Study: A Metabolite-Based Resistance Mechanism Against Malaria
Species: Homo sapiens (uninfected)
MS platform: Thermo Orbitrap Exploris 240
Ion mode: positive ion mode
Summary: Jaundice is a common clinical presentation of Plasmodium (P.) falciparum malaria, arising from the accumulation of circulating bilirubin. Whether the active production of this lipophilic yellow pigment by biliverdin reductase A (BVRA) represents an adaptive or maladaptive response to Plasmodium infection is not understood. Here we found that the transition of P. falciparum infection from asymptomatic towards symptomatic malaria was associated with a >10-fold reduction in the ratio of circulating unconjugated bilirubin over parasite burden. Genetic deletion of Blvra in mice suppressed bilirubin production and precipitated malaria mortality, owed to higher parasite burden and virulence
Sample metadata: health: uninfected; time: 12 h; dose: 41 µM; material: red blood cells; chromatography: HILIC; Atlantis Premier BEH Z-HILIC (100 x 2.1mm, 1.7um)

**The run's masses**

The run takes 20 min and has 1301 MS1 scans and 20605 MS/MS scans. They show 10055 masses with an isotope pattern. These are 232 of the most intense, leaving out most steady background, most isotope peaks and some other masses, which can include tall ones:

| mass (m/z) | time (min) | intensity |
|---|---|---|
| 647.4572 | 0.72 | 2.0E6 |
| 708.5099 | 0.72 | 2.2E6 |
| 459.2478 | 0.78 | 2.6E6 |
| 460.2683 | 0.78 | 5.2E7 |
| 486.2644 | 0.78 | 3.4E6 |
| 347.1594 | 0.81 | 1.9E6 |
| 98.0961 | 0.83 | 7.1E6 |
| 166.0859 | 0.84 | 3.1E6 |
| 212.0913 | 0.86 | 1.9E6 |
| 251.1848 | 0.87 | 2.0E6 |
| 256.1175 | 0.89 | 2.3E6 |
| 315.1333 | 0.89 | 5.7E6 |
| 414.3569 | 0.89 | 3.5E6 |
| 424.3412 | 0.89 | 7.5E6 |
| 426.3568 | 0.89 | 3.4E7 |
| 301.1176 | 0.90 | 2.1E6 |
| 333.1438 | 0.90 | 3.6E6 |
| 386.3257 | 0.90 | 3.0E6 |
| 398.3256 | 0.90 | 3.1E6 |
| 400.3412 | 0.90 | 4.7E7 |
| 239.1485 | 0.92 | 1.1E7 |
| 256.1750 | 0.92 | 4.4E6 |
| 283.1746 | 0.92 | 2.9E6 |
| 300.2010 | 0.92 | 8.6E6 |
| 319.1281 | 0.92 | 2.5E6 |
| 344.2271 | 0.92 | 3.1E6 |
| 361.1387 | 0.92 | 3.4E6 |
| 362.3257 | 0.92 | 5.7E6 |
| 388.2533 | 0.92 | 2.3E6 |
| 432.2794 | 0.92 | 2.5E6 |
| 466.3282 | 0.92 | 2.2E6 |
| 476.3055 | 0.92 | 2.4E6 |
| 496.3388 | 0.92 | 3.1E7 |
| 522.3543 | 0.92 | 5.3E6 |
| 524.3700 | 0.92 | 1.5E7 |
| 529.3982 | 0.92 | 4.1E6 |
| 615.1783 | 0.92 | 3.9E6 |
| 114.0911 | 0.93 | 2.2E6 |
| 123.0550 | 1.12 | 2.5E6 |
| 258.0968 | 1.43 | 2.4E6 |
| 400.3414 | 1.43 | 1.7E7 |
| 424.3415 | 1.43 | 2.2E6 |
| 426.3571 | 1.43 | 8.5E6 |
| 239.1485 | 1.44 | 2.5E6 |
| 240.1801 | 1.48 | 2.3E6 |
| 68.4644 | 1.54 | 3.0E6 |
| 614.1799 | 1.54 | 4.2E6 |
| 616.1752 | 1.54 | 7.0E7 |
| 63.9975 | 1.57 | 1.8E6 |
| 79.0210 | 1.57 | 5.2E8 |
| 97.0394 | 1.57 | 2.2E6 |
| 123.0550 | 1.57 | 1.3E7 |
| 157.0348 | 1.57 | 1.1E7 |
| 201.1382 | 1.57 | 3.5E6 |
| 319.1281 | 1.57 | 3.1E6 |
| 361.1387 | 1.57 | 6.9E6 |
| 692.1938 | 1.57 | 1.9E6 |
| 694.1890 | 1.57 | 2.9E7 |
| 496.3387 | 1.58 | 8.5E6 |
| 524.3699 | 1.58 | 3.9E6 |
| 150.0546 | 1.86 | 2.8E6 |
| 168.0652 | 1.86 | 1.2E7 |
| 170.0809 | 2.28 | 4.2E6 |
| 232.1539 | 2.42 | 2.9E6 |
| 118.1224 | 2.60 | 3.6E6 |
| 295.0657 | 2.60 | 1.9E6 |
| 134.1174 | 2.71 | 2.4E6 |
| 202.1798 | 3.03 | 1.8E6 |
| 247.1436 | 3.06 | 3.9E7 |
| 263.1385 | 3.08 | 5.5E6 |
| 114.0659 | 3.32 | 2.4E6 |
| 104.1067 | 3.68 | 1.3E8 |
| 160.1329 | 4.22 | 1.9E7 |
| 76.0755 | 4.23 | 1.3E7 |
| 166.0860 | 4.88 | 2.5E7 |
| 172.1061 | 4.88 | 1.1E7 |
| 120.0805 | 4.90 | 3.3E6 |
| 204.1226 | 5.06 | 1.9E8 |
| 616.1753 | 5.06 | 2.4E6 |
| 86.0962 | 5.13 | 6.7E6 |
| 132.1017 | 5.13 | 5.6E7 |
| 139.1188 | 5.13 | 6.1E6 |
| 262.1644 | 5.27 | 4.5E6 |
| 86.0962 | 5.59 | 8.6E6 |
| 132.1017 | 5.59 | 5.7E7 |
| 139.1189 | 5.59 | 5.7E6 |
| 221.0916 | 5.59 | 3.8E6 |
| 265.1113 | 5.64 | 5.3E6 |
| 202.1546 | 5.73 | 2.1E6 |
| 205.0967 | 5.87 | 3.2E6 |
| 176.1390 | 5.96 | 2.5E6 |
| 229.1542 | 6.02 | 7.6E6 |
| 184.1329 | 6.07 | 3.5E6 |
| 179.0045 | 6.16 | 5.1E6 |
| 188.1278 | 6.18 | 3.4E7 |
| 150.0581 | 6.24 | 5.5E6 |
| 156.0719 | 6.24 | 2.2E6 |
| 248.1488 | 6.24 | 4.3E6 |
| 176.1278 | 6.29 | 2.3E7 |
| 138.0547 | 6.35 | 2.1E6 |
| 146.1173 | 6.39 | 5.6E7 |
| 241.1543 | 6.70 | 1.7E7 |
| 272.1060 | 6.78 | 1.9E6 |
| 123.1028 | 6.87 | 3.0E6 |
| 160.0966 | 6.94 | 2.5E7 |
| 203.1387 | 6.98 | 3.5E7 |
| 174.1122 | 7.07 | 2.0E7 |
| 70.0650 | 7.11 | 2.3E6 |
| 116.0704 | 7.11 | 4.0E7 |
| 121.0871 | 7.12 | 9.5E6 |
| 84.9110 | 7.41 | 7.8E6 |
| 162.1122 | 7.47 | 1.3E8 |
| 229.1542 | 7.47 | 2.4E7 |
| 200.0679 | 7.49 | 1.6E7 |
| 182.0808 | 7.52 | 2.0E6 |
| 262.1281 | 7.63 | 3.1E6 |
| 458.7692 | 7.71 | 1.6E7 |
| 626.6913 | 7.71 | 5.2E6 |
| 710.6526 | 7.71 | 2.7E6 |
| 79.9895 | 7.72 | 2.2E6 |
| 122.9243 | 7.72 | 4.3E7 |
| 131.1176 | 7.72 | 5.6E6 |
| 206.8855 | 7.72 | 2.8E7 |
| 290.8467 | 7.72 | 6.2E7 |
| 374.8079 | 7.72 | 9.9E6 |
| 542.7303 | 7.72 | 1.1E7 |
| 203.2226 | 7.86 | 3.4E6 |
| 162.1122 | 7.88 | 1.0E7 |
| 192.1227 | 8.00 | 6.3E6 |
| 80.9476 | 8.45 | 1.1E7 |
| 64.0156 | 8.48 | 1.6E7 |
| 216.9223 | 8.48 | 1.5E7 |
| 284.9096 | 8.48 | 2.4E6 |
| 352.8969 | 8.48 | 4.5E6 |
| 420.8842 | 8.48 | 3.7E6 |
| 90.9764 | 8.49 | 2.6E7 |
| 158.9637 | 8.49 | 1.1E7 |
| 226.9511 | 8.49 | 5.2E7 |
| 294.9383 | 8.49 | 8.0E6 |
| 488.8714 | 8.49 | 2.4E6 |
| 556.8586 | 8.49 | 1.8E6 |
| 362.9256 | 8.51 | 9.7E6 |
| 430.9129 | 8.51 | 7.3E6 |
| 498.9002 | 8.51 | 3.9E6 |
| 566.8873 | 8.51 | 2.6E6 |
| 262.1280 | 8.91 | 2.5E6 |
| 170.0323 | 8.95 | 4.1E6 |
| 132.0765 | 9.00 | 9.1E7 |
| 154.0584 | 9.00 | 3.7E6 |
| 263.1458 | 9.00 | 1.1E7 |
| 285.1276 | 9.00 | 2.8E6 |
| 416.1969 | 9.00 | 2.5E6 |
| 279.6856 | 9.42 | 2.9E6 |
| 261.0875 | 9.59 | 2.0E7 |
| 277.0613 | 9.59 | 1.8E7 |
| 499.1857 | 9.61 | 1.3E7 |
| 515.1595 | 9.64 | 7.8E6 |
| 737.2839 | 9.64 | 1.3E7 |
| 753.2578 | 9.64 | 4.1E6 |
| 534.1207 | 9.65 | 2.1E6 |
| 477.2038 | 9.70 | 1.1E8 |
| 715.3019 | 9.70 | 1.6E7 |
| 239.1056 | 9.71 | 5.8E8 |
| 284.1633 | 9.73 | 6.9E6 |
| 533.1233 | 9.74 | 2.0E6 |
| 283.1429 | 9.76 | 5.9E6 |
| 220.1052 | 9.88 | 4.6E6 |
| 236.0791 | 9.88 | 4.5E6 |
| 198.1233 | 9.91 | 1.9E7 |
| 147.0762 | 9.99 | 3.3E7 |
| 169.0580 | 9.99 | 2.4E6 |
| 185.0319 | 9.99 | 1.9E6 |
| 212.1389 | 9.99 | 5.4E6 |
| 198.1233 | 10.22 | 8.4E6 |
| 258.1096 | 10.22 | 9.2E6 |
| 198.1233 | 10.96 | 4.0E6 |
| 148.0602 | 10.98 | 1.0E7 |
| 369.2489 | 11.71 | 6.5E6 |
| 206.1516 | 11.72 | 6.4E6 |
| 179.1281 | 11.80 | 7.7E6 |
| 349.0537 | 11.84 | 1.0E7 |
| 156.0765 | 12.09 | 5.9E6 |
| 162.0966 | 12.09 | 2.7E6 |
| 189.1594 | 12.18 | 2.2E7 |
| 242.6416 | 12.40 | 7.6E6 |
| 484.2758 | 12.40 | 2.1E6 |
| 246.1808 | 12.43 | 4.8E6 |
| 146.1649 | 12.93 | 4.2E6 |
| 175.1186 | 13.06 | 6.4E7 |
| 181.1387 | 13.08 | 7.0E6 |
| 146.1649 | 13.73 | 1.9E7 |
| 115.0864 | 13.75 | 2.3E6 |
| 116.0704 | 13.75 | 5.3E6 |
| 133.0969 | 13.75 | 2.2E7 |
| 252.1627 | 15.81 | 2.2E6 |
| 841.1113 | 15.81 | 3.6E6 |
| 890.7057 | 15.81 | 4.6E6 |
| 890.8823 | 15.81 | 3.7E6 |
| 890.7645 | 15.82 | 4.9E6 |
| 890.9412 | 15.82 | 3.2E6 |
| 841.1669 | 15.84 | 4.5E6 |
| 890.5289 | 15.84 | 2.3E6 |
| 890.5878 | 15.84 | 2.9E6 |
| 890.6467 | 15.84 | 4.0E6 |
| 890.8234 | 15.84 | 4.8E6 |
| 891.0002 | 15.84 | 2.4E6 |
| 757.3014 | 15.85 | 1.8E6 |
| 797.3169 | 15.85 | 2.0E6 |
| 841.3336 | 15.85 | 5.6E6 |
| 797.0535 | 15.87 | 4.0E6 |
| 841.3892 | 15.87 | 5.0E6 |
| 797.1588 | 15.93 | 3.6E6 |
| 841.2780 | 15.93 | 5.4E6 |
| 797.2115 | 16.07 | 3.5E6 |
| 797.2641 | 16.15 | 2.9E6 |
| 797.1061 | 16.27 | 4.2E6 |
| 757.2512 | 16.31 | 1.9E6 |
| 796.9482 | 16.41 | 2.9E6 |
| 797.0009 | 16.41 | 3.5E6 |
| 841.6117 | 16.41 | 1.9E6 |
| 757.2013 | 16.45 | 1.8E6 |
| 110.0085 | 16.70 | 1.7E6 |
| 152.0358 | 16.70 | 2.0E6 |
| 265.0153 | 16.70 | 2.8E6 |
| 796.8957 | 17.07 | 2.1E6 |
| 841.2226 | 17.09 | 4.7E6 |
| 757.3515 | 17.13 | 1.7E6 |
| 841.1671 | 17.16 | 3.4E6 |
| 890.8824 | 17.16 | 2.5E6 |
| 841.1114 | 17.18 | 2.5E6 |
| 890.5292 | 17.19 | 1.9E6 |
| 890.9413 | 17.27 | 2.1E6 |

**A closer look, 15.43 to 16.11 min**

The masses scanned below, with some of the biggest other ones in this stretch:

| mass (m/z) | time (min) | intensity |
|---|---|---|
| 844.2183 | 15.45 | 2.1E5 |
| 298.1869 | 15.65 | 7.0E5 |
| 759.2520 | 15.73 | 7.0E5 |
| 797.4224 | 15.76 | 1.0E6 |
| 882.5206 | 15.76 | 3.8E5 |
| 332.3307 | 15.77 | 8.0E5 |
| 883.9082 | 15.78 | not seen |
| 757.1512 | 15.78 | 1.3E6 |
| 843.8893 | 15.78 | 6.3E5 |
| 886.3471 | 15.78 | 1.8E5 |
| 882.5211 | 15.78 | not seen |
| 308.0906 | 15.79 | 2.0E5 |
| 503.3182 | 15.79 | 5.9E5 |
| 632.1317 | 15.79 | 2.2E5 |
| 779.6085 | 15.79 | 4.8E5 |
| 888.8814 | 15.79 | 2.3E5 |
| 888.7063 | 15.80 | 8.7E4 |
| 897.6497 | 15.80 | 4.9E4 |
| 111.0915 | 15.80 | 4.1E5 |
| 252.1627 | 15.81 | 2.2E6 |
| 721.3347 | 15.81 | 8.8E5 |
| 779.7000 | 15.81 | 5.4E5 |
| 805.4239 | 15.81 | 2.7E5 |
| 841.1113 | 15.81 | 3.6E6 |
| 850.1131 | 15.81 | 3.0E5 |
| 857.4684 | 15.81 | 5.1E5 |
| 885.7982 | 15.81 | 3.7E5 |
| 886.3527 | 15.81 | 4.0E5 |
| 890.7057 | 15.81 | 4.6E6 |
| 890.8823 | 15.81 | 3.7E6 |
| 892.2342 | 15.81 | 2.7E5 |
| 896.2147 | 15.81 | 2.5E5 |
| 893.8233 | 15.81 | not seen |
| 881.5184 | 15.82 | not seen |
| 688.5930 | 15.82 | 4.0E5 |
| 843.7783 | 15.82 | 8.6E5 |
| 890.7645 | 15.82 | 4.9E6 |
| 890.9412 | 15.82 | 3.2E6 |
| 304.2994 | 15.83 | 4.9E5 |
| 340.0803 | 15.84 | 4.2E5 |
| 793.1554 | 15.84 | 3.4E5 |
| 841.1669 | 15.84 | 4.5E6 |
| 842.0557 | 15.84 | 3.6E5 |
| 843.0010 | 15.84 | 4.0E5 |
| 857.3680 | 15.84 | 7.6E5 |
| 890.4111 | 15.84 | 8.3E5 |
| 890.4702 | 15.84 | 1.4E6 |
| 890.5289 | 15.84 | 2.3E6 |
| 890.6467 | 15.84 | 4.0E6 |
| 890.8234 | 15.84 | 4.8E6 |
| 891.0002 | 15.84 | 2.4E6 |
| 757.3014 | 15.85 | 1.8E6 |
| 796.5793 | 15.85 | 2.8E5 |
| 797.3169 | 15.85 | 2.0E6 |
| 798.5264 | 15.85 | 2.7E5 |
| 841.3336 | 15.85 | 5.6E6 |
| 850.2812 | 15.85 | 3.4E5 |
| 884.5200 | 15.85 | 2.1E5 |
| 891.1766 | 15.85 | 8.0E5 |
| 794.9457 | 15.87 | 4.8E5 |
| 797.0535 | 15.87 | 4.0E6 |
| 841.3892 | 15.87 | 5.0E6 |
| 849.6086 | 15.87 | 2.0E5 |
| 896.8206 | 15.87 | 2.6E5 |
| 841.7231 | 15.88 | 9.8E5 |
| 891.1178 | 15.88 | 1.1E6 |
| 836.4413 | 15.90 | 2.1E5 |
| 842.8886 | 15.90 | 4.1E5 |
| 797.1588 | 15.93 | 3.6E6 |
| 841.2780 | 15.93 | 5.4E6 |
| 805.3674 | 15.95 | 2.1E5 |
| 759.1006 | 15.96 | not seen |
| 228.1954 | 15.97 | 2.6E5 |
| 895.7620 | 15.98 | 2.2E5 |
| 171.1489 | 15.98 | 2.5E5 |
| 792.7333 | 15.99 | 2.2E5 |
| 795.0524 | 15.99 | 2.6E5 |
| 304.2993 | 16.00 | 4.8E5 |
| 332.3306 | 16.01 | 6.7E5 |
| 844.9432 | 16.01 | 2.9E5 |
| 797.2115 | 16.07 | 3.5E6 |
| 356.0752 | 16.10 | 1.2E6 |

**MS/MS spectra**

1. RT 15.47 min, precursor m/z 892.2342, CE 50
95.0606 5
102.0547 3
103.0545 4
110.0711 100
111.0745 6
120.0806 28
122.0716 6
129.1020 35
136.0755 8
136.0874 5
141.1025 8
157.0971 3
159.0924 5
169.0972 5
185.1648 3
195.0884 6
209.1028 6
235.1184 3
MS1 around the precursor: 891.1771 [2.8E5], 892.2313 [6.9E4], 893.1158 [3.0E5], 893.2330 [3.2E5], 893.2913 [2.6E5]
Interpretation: Small ions: 141.1025 C7H13N2O+, 136.0755 C8H10NO+, 129.1020 C6H13N2O+, 122.0716 C6H8N3+, 120.0806 C8H10N+, 110.0711 C5H8N3+. The spectrum may be mixed.

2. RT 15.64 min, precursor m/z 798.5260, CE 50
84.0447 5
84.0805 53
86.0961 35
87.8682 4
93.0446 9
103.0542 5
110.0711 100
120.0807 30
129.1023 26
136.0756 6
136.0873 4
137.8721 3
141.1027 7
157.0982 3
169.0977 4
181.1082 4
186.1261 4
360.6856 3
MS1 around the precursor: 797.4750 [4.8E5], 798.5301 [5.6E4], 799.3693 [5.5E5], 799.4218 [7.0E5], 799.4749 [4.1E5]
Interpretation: Small ions: 136.0756 C8H10NO+, 129.1023 C6H13N2O+, 120.0807 C8H10N+, 110.0711 C5H8N3+, 93.0446 C5H5N2+, 86.0961 C5H12N+, 84.0805 C5H10N+, 84.0447 C4H6NO+. The spectrum may be mixed.

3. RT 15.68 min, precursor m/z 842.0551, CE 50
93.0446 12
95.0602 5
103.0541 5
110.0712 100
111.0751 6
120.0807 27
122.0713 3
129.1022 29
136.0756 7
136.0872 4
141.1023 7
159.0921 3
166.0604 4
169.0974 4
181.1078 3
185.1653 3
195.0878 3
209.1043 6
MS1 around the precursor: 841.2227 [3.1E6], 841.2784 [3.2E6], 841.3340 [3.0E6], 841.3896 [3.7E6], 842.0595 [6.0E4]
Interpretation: Small ions: 141.1023 C7H13N2O+, 136.0756 C8H10NO+, 129.1022 C6H13N2O+, 120.0807 C8H10N+, 110.0712 C5H8N3+, 93.0446 C5H5N2+. The spectrum may be mixed.

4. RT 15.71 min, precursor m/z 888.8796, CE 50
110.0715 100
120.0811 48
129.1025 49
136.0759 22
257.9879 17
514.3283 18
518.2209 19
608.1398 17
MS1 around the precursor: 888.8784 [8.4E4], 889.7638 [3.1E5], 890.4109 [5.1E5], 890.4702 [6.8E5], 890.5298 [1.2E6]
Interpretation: Small ions: 136.0759 C8H10NO+, 129.1025 C6H13N2O+, 120.0811 C8H10N+, 110.0715 C5H8N3+. The spectrum may be mixed.

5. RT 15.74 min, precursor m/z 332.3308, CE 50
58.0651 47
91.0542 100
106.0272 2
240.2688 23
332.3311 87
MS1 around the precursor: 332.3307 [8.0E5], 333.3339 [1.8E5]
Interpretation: Benzyl-dimethyl-tetradecylammonium, CCCCCCCCCCCCCC[N+](C)(C)Cc1ccccc1 or a close isomer (C23H42N, [M]+). Likely class: Benzene and substituted derivatives.
Peak assignments:
  58.0651 C3H8N+
  91.0542 C7H7+
  240.2688 C16H34N+ loss of C7H8
  332.3311 precursor

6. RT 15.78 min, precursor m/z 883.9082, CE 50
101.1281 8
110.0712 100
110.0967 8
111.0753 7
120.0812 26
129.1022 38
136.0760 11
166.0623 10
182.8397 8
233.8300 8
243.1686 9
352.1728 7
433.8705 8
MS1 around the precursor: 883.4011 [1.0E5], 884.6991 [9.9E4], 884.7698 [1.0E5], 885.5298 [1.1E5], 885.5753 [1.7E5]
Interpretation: Small ions: 129.1022 C6H13N2O+, 110.0967 C7H12N+, 110.0712 C5H8N3+.

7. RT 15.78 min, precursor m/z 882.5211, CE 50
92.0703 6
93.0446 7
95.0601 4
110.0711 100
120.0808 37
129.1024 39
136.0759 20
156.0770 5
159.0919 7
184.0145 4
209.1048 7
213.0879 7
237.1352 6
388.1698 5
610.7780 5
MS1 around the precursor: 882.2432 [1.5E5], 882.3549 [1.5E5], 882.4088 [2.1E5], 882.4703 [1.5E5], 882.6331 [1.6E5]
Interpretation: Small ions: 159.0919 C10H11N2+, 136.0759 C8H10NO+, 129.1024 C6H13N2O+, 120.0808 C8H10N+, 110.0711 C5H8N3+, 93.0446 C5H5N2+, 92.0703 C3H10NO2+.

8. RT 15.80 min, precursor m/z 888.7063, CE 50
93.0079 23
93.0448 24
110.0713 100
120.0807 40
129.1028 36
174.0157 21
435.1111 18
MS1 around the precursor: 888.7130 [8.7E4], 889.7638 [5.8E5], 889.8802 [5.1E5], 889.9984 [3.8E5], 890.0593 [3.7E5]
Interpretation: Small ions: 120.0807 C8H10N+, 110.0713 C5H8N3+, 93.0448 C5H5N2+. The spectrum may be mixed.

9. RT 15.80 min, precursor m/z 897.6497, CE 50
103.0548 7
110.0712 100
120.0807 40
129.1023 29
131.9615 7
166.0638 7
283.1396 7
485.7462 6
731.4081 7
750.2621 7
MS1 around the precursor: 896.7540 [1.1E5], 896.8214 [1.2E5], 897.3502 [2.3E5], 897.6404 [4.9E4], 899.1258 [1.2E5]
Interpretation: Small ions: 129.1023 C6H13N2O+, 120.0807 C8H10N+, 110.0712 C5H8N3+.

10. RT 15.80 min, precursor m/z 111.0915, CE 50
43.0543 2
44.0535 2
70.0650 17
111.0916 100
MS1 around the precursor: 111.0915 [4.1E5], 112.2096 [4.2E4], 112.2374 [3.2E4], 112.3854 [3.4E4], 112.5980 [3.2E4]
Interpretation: Composition C6H11N2+; not identified further.
Peak assignments:
  43.0543 C3H7+ loss of C3H4N2
  70.0650 C4H8N+ loss of C2H3N
  111.0916 precursor

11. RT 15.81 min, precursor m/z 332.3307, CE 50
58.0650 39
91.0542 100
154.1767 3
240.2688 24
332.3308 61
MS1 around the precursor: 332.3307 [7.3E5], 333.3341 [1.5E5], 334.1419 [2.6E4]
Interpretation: Benzyl-dimethyl-tetradecylammonium, CCCCCCCCCCCCCC[N+](C)(C)Cc1ccccc1 or a close isomer (C23H42N, [M]+). Likely class: Benzene and substituted derivatives.
Peak assignments:
  58.0650 C3H8N+
  91.0542 C7H7+
  240.2688 C16H34N+ loss of C7H8
  332.3308 precursor

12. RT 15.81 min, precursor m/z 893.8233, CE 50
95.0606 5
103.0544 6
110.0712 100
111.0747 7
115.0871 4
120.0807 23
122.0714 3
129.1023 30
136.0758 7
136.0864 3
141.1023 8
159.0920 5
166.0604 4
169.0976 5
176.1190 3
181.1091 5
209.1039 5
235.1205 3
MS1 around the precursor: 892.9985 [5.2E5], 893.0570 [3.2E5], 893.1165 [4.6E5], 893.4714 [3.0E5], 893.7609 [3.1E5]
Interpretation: Small ions: 141.1023 C7H13N2O+, 136.0758 C8H10NO+, 129.1023 C6H13N2O+, 120.0807 C8H10N+, 110.0712 C5H8N3+, 103.0544 C8H7+.

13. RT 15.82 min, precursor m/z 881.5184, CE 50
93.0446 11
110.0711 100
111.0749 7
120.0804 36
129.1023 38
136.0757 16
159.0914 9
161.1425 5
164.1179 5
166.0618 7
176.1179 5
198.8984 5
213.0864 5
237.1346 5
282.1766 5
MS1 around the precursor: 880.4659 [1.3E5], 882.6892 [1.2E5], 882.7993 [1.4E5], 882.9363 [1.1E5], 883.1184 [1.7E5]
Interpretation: Small ions: 159.0914 C10H11N2+, 136.0757 C8H10NO+, 129.1023 C6H13N2O+, 120.0804 C8H10N+, 110.0711 C5H8N3+, 93.0446 C5H5N2+.

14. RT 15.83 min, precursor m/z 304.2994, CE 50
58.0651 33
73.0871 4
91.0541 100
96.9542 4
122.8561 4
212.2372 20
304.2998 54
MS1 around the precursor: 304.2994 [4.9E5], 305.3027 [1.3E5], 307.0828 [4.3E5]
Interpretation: Composition C21H38N+; not identified further. Likely class: Benzene and substituted derivatives.
Peak assignments:
  58.0651 C3H8N+
  91.0541 C7H7+
  212.2372 C14H30N+ loss of C7H8
  304.2998 precursor

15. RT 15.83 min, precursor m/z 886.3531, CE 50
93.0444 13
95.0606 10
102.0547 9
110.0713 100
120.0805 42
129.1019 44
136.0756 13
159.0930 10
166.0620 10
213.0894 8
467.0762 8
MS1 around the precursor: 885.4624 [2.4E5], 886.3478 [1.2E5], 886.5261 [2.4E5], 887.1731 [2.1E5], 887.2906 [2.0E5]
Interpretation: Small ions: 136.0756 C8H10NO+, 129.1019 C6H13N2O+, 120.0805 C8H10N+, 110.0713 C5H8N3+, 102.0547 C4H8NO2+, 95.0606 C5H7N2+, 93.0444 C5H5N2+. The spectrum may be mixed.

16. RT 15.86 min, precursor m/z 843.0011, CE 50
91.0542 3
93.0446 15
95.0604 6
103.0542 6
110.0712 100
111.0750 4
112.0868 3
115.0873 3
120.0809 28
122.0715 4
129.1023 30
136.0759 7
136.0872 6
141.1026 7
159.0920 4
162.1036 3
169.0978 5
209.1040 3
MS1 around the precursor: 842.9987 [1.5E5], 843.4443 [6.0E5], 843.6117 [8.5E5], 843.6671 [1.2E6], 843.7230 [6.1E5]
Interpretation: Small ions: 136.0872 C7H10N3+, 136.0759 C8H10NO+, 129.1023 C6H13N2O+, 120.0809 C8H10N+, 110.0712 C5H8N3+, 103.0542 C8H7+, 95.0604 C5H7N2+, 93.0446 C5H5N2+. The spectrum may be mixed.

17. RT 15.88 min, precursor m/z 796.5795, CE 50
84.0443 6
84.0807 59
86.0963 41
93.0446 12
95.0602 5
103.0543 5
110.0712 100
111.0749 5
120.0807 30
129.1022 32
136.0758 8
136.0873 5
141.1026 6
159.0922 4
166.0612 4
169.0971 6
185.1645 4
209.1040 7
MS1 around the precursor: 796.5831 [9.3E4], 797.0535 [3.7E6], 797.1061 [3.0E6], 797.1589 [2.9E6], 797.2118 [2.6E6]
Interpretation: Small ions: 169.0971 C8H13N2O2+, 136.0758 C8H10NO+, 129.1022 C6H13N2O+, 120.0807 C8H10N+, 110.0712 C5H8N3+, 95.0602 C5H7N2+, 93.0446 C5H5N2+, 86.0963 C5H12N+, 84.0807 C5H10N+, 84.0443 C4H6NO+. The spectrum may be mixed.

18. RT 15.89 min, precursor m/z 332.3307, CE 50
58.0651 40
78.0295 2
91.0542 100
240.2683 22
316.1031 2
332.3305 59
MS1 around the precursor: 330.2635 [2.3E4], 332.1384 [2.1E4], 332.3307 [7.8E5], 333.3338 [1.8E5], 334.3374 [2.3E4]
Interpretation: Benzyl-dimethyl-tetradecylammonium, CCCCCCCCCCCCCC[N+](C)(C)Cc1ccccc1 or a close isomer (C23H42N, [M]+). Likely class: Benzene and substituted derivatives.
Peak assignments:
  58.0651 C3H8N+
  91.0542 C7H7+
  240.2683 C16H34N+ loss of C7H8
  332.3305 precursor

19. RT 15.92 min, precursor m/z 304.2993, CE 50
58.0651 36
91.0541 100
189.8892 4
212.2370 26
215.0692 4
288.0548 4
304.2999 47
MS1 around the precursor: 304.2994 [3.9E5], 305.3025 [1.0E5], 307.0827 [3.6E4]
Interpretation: Benzododecinium, CCCCCCCCCCCC[N+](C)(C)Cc1ccccc1 or a close isomer (C21H38N, [M]+). Likely class: Benzene and substituted derivatives.
Peak assignments:
  58.0651 C3H8N+
  91.0541 C7H7+
  212.2370 C14H30N+ loss of C7H8
  304.2999 precursor

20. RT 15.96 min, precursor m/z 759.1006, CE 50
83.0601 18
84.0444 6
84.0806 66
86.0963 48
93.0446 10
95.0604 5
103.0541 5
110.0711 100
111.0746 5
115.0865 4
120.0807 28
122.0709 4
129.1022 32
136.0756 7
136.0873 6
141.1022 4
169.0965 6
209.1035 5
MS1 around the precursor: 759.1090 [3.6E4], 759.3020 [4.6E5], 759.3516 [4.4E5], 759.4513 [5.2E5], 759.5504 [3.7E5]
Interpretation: Small ions: 169.0965 C8H13N2O2+, 136.0756 C8H10NO+, 129.1022 C6H13N2O+, 120.0807 C8H10N+, 110.0711 C5H8N3+, 93.0446 C5H5N2+, 86.0963 C5H12N+, 84.0806 C5H10N+, 84.0444 C4H6NO+, 83.0601 C4H7N2+.

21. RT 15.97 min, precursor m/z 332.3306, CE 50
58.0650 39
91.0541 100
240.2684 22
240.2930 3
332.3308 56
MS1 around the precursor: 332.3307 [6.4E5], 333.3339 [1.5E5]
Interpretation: Benzyl-dimethyl-tetradecylammonium, CCCCCCCCCCCCCC[N+](C)(C)Cc1ccccc1 or a close isomer (C23H42N, [M]+). Likely class: Benzene and substituted derivatives.
Peak assignments:
  58.0650 C3H8N+
  91.0541 C7H7+
  240.2684 C16H34N+ loss of C7H8
  332.3308 precursor

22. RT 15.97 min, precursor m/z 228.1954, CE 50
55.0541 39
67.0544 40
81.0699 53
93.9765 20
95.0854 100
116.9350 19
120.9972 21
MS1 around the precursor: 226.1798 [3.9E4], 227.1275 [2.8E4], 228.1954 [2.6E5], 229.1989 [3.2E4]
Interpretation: Composition C13H26NO2+; not identified further.
Peak assignments:
  55.0541 C4H7+ loss of C9H19NO2
  67.0544 C5H7+ loss of C8H19NO2
  81.0699 C6H9+ loss of C7H17NO2
  95.0854 C7H11+ loss of C6H15NO2

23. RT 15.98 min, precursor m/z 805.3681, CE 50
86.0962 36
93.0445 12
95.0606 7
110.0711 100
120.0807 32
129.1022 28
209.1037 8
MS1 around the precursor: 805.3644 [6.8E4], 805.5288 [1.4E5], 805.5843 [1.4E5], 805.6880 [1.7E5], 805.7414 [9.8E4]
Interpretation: Small ions: 129.1022 C6H13N2O+, 120.0807 C8H10N+, 110.0711 C5H8N3+, 95.0606 C5H7N2+, 93.0445 C5H5N2+, 86.0962 C5H12N+. The spectrum may be mixed.

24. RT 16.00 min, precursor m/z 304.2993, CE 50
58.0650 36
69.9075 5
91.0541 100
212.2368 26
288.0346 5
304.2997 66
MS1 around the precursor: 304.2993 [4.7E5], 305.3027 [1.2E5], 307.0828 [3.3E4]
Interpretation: Benzododecinium, CCCCCCCCCCCC[N+](C)(C)Cc1ccccc1 or a close isomer (C21H38N, [M]+). Likely class: Benzene and substituted derivatives.
Peak assignments:
  58.0650 C3H8N+
  91.0541 C7H7+
  212.2368 C14H30N+ loss of C7H8
  304.2997 precursor

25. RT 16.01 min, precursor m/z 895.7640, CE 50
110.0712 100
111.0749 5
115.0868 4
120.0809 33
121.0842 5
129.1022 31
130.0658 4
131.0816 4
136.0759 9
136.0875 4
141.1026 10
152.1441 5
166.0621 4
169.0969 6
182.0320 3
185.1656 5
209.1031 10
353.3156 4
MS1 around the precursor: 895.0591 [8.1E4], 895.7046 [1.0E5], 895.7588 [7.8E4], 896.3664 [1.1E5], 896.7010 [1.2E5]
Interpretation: Small ions: 169.0969 C8H13N2O2+, 136.0759 C8H10NO+, 129.1022 C6H13N2O+, 120.0809 C8H10N+, 110.0712 C5H8N3+. The spectrum may be mixed.

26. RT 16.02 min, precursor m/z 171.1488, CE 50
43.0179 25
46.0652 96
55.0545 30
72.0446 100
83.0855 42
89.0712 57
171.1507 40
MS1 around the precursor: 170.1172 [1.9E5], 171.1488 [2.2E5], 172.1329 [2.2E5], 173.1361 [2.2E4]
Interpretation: 3-Cyclohexyl-1,1-dimethylurea, CN(C)C(=O)NC1CCCCC1; C9H18N2O, [M+H]+. No standard was run. Likely class: Organic carbonic acids and derivatives.
Peak assignments:
  43.0179 C2H3O+ loss of C7H16N2
  46.0652 C2H8N+ loss of C7H11NO
  55.0545 C4H7+ loss of C5H12N2O
  72.0446 C3H6NO+ loss of C6H13N
  83.0855 C6H11+ from *C1CCCCC1
  89.0712 C3H9N2O+ loss of C6H10
  171.1507 precursor
Structure candidates for C9H18N2O [M+H]+, most likely first:
  3-Cyclohexyl-1,1-dimethylurea, CN(C)C(=O)NC1CCCCC1, p=0.92
  other, p=0.08

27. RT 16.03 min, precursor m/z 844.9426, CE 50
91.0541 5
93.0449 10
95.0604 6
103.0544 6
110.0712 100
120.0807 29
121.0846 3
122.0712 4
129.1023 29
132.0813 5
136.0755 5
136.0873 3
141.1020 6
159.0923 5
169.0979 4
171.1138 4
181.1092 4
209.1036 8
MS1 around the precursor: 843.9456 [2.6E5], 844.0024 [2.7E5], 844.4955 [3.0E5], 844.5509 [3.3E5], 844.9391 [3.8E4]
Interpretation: Small ions: 141.1020 C7H13N2O+, 136.0755 C8H10NO+, 129.1023 C6H13N2O+, 120.0807 C8H10N+, 110.0712 C5H8N3+, 103.0544 C8H7+, 95.0604 C5H7N2+, 93.0449 C5H5N2+. The spectrum may be mixed.

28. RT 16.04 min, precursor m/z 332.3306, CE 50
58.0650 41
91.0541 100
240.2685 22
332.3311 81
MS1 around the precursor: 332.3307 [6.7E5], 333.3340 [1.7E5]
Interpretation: Benzyl-dimethyl-tetradecylammonium, CCCCCCCCCCCCCC[N+](C)(C)Cc1ccccc1 or a close isomer (C23H42N, [M]+). Likely class: Benzene and substituted derivatives.
Peak assignments:
  58.0650 C3H8N+
  91.0541 C7H7+
  240.2685 C16H34N+ loss of C7H8
  332.3311 precursor

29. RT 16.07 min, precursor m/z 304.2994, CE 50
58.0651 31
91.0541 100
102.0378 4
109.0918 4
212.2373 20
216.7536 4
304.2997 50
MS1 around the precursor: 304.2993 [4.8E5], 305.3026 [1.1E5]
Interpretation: Composition C21H38N+; not identified further. Likely class: Benzene and substituted derivatives.
Peak assignments:
  58.0651 C3H8N+
  91.0541 C7H7+
  212.2373 C14H30N+ loss of C7H8
  304.2997 precursor

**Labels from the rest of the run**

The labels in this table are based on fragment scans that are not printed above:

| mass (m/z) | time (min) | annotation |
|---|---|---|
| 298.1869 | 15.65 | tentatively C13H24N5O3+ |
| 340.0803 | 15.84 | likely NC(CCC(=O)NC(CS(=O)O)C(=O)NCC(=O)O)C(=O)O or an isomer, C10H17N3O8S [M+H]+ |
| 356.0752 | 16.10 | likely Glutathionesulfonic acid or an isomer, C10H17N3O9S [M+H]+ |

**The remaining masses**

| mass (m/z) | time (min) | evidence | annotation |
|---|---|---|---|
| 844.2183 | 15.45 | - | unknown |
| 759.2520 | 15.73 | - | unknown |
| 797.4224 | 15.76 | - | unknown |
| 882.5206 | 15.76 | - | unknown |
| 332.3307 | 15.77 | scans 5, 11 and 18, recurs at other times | Benzyl-dimethyl-tetradecylammonium or an isomer, C23H42N [M]+, usually a lab contaminant (perhaps background, or a peak's tail) |
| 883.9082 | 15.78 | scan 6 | unknown |
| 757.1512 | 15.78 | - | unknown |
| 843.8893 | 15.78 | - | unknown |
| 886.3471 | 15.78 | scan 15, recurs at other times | unknown (perhaps background, or a peak's tail) |
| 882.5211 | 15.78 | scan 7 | unknown |
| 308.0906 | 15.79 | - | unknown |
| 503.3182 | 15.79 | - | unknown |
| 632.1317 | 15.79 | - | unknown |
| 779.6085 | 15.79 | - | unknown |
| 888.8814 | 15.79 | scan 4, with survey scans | probably an isotope peak of 887.8790 |
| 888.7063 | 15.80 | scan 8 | unknown |
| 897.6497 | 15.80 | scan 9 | unknown |
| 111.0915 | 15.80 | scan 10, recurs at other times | C6H11N2+ (perhaps background, or a peak's tail) |
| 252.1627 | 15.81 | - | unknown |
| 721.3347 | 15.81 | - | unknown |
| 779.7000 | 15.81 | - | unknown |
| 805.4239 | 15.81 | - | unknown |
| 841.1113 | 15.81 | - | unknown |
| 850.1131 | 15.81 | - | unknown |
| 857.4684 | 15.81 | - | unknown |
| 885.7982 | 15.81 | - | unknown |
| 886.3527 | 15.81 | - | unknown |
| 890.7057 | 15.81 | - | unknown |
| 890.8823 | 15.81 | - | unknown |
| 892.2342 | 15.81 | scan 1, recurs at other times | unknown (perhaps background, or a peak's tail) |
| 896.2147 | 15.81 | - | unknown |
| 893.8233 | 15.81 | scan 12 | unknown |
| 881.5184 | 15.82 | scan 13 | unknown |
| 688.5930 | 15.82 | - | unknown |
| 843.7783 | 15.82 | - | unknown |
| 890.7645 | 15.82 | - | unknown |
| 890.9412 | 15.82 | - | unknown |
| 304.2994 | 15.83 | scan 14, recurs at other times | C21H38N+ (perhaps background, or a peak's tail) |
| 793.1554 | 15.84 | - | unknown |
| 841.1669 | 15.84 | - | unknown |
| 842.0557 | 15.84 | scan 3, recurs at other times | unknown (perhaps background, or a peak's tail) |
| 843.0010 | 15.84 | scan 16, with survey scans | probably an isotope peak of 842.4985 |
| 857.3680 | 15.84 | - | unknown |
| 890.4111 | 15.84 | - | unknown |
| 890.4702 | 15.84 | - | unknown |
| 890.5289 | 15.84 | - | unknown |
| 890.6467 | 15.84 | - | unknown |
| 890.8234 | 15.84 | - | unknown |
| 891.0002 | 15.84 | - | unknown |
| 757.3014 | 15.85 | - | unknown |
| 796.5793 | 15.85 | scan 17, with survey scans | probably an isotope peak of 794.5781 |
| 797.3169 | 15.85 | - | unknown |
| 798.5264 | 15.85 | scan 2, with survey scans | probably an isotope peak of 796.5270 |
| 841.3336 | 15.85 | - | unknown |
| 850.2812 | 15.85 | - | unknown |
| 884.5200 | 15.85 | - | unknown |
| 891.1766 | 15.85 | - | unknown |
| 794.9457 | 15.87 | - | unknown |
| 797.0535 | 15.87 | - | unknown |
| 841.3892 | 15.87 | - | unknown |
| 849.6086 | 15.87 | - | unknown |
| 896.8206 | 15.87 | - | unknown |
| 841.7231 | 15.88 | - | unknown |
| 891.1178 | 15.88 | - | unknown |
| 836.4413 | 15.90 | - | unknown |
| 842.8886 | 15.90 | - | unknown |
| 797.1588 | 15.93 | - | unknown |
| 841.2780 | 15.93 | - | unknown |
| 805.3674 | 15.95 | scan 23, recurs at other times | unknown (perhaps background, or a peak's tail) |
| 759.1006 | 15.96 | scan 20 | unknown |
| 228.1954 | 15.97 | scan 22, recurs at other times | C13H26NO2+ (perhaps background, or a peak's tail) |
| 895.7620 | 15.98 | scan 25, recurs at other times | unknown (perhaps background, or a peak's tail) |
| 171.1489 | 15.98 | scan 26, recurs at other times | 3-Cyclohexyl-1,1-dimethylurea, C9H18N2O [M+H]+ (perhaps background, or a peak's tail) |
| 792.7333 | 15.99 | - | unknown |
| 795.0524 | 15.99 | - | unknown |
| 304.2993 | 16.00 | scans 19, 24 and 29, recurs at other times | Benzododecinium or an isomer, C21H38N [M]+, usually a lab contaminant (perhaps background, or a peak's tail) |
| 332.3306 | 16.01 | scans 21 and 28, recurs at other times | Benzyl-dimethyl-tetradecylammonium or an isomer, C23H42N [M]+, usually a lab contaminant (perhaps background, or a peak's tail) |
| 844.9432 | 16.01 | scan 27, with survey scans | probably an isotope peak of 843.9449 |
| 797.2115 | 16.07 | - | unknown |